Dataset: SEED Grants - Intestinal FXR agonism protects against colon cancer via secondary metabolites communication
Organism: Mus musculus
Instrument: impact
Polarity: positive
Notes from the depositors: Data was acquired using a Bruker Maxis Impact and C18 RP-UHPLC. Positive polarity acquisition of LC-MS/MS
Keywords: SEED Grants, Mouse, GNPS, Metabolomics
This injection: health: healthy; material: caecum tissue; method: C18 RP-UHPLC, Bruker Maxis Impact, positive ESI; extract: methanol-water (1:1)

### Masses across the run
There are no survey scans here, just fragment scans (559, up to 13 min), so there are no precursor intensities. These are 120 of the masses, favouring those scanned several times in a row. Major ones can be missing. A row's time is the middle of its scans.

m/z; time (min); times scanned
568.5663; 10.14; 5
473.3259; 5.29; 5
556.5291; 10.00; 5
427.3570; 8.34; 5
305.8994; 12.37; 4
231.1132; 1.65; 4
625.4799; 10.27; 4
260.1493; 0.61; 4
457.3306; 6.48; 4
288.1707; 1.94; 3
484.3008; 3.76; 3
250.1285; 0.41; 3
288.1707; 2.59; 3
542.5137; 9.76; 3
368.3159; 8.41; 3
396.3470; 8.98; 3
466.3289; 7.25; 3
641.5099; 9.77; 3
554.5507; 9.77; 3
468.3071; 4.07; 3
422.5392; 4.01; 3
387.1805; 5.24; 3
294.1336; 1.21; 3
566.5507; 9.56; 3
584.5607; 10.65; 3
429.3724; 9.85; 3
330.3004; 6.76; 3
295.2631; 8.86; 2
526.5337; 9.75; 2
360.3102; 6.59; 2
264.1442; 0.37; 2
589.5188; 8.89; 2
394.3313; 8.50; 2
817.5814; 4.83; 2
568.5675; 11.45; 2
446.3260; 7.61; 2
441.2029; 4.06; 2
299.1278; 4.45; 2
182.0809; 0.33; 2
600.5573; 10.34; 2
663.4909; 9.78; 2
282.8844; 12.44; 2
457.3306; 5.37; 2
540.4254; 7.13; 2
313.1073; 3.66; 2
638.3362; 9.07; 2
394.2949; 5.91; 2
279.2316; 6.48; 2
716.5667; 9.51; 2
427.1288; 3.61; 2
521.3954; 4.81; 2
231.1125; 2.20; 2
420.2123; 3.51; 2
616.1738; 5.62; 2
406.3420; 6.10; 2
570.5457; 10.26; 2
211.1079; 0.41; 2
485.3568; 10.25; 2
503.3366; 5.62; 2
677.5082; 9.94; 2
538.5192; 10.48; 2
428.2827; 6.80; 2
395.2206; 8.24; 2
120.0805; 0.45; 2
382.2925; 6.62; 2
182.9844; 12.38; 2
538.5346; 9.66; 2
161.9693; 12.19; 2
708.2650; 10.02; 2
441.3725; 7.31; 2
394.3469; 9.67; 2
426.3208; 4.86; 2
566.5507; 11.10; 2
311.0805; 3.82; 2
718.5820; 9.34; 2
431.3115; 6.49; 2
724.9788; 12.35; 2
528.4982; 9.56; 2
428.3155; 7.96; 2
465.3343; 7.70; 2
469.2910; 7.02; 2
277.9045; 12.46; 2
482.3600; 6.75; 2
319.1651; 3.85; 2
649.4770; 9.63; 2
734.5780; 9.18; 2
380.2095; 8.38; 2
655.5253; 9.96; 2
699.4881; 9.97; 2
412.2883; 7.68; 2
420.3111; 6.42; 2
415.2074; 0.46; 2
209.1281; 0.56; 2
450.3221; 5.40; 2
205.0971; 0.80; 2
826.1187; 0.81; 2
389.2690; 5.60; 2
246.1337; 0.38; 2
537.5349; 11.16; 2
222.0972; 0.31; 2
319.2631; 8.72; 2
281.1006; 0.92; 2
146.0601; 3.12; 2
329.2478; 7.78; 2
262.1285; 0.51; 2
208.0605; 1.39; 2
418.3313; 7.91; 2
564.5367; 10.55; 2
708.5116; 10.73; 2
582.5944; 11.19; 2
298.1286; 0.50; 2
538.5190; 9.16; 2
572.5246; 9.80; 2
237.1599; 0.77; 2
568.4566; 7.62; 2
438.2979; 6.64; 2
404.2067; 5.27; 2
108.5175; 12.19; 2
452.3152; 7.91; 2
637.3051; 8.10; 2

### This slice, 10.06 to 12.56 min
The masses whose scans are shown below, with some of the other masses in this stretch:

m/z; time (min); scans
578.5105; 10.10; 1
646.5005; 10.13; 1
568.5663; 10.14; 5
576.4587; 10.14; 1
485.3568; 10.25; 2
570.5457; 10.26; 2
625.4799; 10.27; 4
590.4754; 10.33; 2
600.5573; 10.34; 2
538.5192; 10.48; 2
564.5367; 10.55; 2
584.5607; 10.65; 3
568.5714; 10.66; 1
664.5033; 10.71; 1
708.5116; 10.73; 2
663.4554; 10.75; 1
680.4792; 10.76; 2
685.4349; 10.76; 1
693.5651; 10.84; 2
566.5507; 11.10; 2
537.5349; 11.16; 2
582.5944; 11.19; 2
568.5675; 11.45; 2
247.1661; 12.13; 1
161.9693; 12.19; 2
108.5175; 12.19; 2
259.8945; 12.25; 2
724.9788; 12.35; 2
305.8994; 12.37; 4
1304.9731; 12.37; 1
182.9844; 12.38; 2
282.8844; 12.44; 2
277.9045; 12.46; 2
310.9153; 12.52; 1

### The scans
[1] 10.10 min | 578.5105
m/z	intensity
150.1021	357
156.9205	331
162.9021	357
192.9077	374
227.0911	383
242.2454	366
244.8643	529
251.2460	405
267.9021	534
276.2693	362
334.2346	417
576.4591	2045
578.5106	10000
Composition C34H69NNaO4+; not identified further. This ion alone may not settle the call.

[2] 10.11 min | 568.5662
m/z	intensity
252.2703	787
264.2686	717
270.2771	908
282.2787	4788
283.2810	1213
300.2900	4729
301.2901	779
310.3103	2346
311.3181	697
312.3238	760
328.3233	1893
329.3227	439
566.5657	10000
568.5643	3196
Composition C36H74NO3+; not identified further. This scan alone may not settle the call.

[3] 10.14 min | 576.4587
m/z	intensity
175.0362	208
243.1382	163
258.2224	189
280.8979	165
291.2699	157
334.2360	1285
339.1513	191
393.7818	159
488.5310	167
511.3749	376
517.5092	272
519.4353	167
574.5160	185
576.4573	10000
Composition C33H63NNaO5+; not identified further. This scan alone may not settle the call.

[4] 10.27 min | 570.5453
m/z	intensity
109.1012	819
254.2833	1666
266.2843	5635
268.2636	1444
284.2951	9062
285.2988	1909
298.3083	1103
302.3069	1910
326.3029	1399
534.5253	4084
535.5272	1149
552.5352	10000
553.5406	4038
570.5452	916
Tentatively the lipid Cer 35:0;O3 (C35H71NO4, [M+H]+).
Peaks:
570.5452 C35H72NO4+ (precursor)
552.5352 C35H70NO3+
534.5253 C35H68NO2+
284.2951 C18H38NO+
268.2636 C17H34NO+
266.2843 C18H36N+
254.2833 C17H36N+
109.1012 C8H13+

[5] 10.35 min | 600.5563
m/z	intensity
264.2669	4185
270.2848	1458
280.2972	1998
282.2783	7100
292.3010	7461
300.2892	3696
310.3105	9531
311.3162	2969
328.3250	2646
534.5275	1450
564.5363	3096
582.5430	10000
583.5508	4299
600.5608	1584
Likely formula C36H73NO5 ([M+H]+, ion C36H74NO5+). Likely class: Sphingolipids.
Peaks:
600.5608 C36H74NO5+ (precursor)
582.5430 C36H72NO4+
564.5363 C36H70NO3+
310.3105 C20H40NO+
300.2892 C18H38NO2+
282.2783 C18H36NO+
264.2669 C18H34N+

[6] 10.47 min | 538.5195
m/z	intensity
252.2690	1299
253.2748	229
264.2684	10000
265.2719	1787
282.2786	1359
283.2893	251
ceramide; Cer 18:1;O2/16:0; C34H67NO3; [M+H]+. Double-bond positions are not determined.
Peaks:
282.2786 C18H36NO+
264.2684 C18H34N+
252.2690 C17H34N+

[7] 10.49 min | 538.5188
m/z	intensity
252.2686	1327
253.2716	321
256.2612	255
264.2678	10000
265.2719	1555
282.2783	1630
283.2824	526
Fragments are those of a ceramide. Mass fits Cer 18:1;O2/16:0, C34H67NO3, as [M+H]+.
Peaks:
282.2783 C18H36NO+
264.2678 C18H34N+
252.2686 C17H34N+

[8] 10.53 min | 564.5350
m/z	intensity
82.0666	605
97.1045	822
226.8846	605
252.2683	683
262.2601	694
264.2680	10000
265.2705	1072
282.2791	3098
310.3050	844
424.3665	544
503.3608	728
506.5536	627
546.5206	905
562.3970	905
The fragments point to ceramide: Cer 18:1;O2/18:1, C36H69NO3, [M+H]+.
Peaks:
282.2791 C18H36NO+
264.2680 C18H34N+
252.2683 C17H34N+

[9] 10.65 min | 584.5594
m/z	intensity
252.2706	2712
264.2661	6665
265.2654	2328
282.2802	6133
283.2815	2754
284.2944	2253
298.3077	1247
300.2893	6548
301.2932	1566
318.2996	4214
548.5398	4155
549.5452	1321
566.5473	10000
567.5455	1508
Likely formula C36H73NO4 ([M+H]+, ion C36H74NO4+).
Peaks:
566.5473 C36H72NO3+
548.5398 C36H70NO2+
318.2996 C18H40NO3+
300.2893 C18H38NO2+
284.2944 C18H38NO+
282.2802 C18H36NO+

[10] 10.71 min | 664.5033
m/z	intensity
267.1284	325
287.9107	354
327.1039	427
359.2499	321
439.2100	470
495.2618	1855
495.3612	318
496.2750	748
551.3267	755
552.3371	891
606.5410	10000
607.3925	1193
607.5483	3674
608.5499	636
Likely inorganic or metal-containing ion. This scan alone may not settle the call.

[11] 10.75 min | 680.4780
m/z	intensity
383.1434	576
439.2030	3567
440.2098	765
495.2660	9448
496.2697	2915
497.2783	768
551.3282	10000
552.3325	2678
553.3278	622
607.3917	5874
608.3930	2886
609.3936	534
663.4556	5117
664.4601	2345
[M+NH4]+ of C42H63O4P, probably Tris(2,4-di-tert-butylphenyl)phosphate, CC(C)(C)c1ccc(OP(=O)(Oc2ccc(C(C)(C)C)cc2C(C)(C)C)Oc2ccc(C(C)(C)C)cc2C(C)(C)C)c(C(C)(C)C)c1. Likely class: Organic phosphoric acids and derivatives.
Ranked candidates for C42H63O4P [M+NH4]+:
Tris(2,4-di-tert-butylphenyl)phosphate, CC(C)(C)c1ccc(OP(=O)(Oc2ccc(C(C)(C)C)cc2C(C)(C)C)Oc2ccc(C(C)(C)C)cc2C(C)(C)C)c(C(C)(C)C)c1 0.84
something else 0.16
Peaks:
663.4556 C42H64O4P+
607.3917 C38H56O4P+
551.3282 C34H48O4P+
497.2783 C30H42O4P+
495.2660 C30H40O4P+
439.2030 C26H32O4P+

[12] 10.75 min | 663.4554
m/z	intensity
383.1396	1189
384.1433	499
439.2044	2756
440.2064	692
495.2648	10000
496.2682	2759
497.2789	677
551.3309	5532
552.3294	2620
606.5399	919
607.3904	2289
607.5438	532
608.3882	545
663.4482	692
Putatively Tris(2,4-di-tert-butylphenyl)phosphate (C42H63O4P, [M+H]+): CC(C)(C)c1ccc(OP(=O)(Oc2ccc(C(C)(C)C)cc2C(C)(C)C)Oc2ccc(C(C)(C)C)cc2C(C)(C)C)c(C(C)(C)C)c1.
Peaks:
663.4482 C42H64O4P+ (precursor)
607.3904 C38H56O4P+
497.2789 C30H42O4P+
495.2648 C30H40O4P+
439.2044 C26H32O4P+
383.1396 C22H24O4P+

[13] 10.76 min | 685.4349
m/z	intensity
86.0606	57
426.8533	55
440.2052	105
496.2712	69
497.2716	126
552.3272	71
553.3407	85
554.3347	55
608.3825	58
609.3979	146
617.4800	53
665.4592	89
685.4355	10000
Appears at about the same time as scan 11, and the two masses fit one molecule, C42H63O4P, as [M+NH4]+ there and [M+Na]+ here. That would make the ion C42H63NaO4P+.

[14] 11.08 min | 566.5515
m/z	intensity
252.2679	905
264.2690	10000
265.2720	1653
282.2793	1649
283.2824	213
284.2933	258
ceramide; Cer 18:1;O2/18:0; C36H71NO3; [M+H]+.
Peaks:
282.2793 C18H36NO+
264.2690 C18H34N+
252.2679 C17H34N+

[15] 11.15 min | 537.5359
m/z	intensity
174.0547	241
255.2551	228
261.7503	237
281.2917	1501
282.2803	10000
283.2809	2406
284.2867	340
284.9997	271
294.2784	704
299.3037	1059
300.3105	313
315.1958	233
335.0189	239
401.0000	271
Composition C34H69N2O2+; not identified further. This scan alone may not settle the call.

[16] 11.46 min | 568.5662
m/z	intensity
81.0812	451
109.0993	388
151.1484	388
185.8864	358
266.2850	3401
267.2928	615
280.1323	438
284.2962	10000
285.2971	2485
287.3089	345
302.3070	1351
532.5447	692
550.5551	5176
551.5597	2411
Composition C36H74NO3+; not identified further. This scan alone may not settle the call.

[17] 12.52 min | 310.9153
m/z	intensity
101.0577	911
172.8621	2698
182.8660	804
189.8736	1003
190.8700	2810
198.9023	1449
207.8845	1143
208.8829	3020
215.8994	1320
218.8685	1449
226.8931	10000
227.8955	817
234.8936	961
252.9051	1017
Likely inorganic or metal-containing ion.

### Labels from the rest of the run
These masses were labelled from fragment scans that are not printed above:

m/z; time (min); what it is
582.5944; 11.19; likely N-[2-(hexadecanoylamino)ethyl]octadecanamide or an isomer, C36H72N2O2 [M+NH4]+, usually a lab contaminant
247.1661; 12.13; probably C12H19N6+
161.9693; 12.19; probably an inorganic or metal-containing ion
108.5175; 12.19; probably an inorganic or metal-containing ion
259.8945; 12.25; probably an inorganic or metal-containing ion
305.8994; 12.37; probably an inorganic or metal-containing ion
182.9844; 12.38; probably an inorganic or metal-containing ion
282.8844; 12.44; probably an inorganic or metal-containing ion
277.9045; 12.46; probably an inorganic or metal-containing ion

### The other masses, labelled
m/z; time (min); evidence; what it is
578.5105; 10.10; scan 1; probably C34H69NNaO4+
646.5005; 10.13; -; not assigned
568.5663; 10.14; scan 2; probably C36H74NO3+
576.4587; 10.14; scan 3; probably C33H63NNaO5+
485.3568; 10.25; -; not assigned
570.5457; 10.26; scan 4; tentatively Cer 35:0;O3, C35H71NO4 [M+H]+
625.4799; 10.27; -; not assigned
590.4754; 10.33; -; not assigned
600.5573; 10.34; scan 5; probably C36H73NO5 [M+H]+
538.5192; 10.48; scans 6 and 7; Cer 18:1;O2/16:0, C34H67NO3 [M+H]+
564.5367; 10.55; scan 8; Cer 18:1;O2/18:1, C36H69NO3 [M+H]+
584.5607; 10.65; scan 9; probably C36H73NO4 [M+H]+
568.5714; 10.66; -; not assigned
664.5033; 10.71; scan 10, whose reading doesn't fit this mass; not assigned
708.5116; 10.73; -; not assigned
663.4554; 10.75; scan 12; putatively Tris(2,4-di-tert-butylphenyl)phosphate, C42H63O4P [M+H]+, usually a lab contaminant
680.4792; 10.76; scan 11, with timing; probably [M+NH4]+ of the molecule that gives 663.4554 (putatively Tris(2,4-di-tert-butylphenyl)phosphate), usually a lab contaminant
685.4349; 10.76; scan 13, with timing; probably [M+Na]+ of the molecule that gives 663.4554 (putatively Tris(2,4-di-tert-butylphenyl)phosphate), usually a lab contaminant
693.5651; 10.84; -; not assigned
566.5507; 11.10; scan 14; Cer 18:1;O2/18:0, C36H71NO3 [M+H]+
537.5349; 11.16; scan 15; probably C34H69N2O2+
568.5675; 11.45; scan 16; probably C36H74NO3+
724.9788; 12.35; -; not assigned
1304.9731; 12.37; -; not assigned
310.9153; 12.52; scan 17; probably an inorganic or metal-containing ion

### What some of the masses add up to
- At 10.75 min, 3 masses probably come from one molecule, putatively Tris(2,4-di-tert-butylphenyl)phosphate (C42H63O4P), usually a lab contaminant: 663.4554 [M+H]+, 685.4349 [M+Na]+ and 680.4792 [M+NH4]+.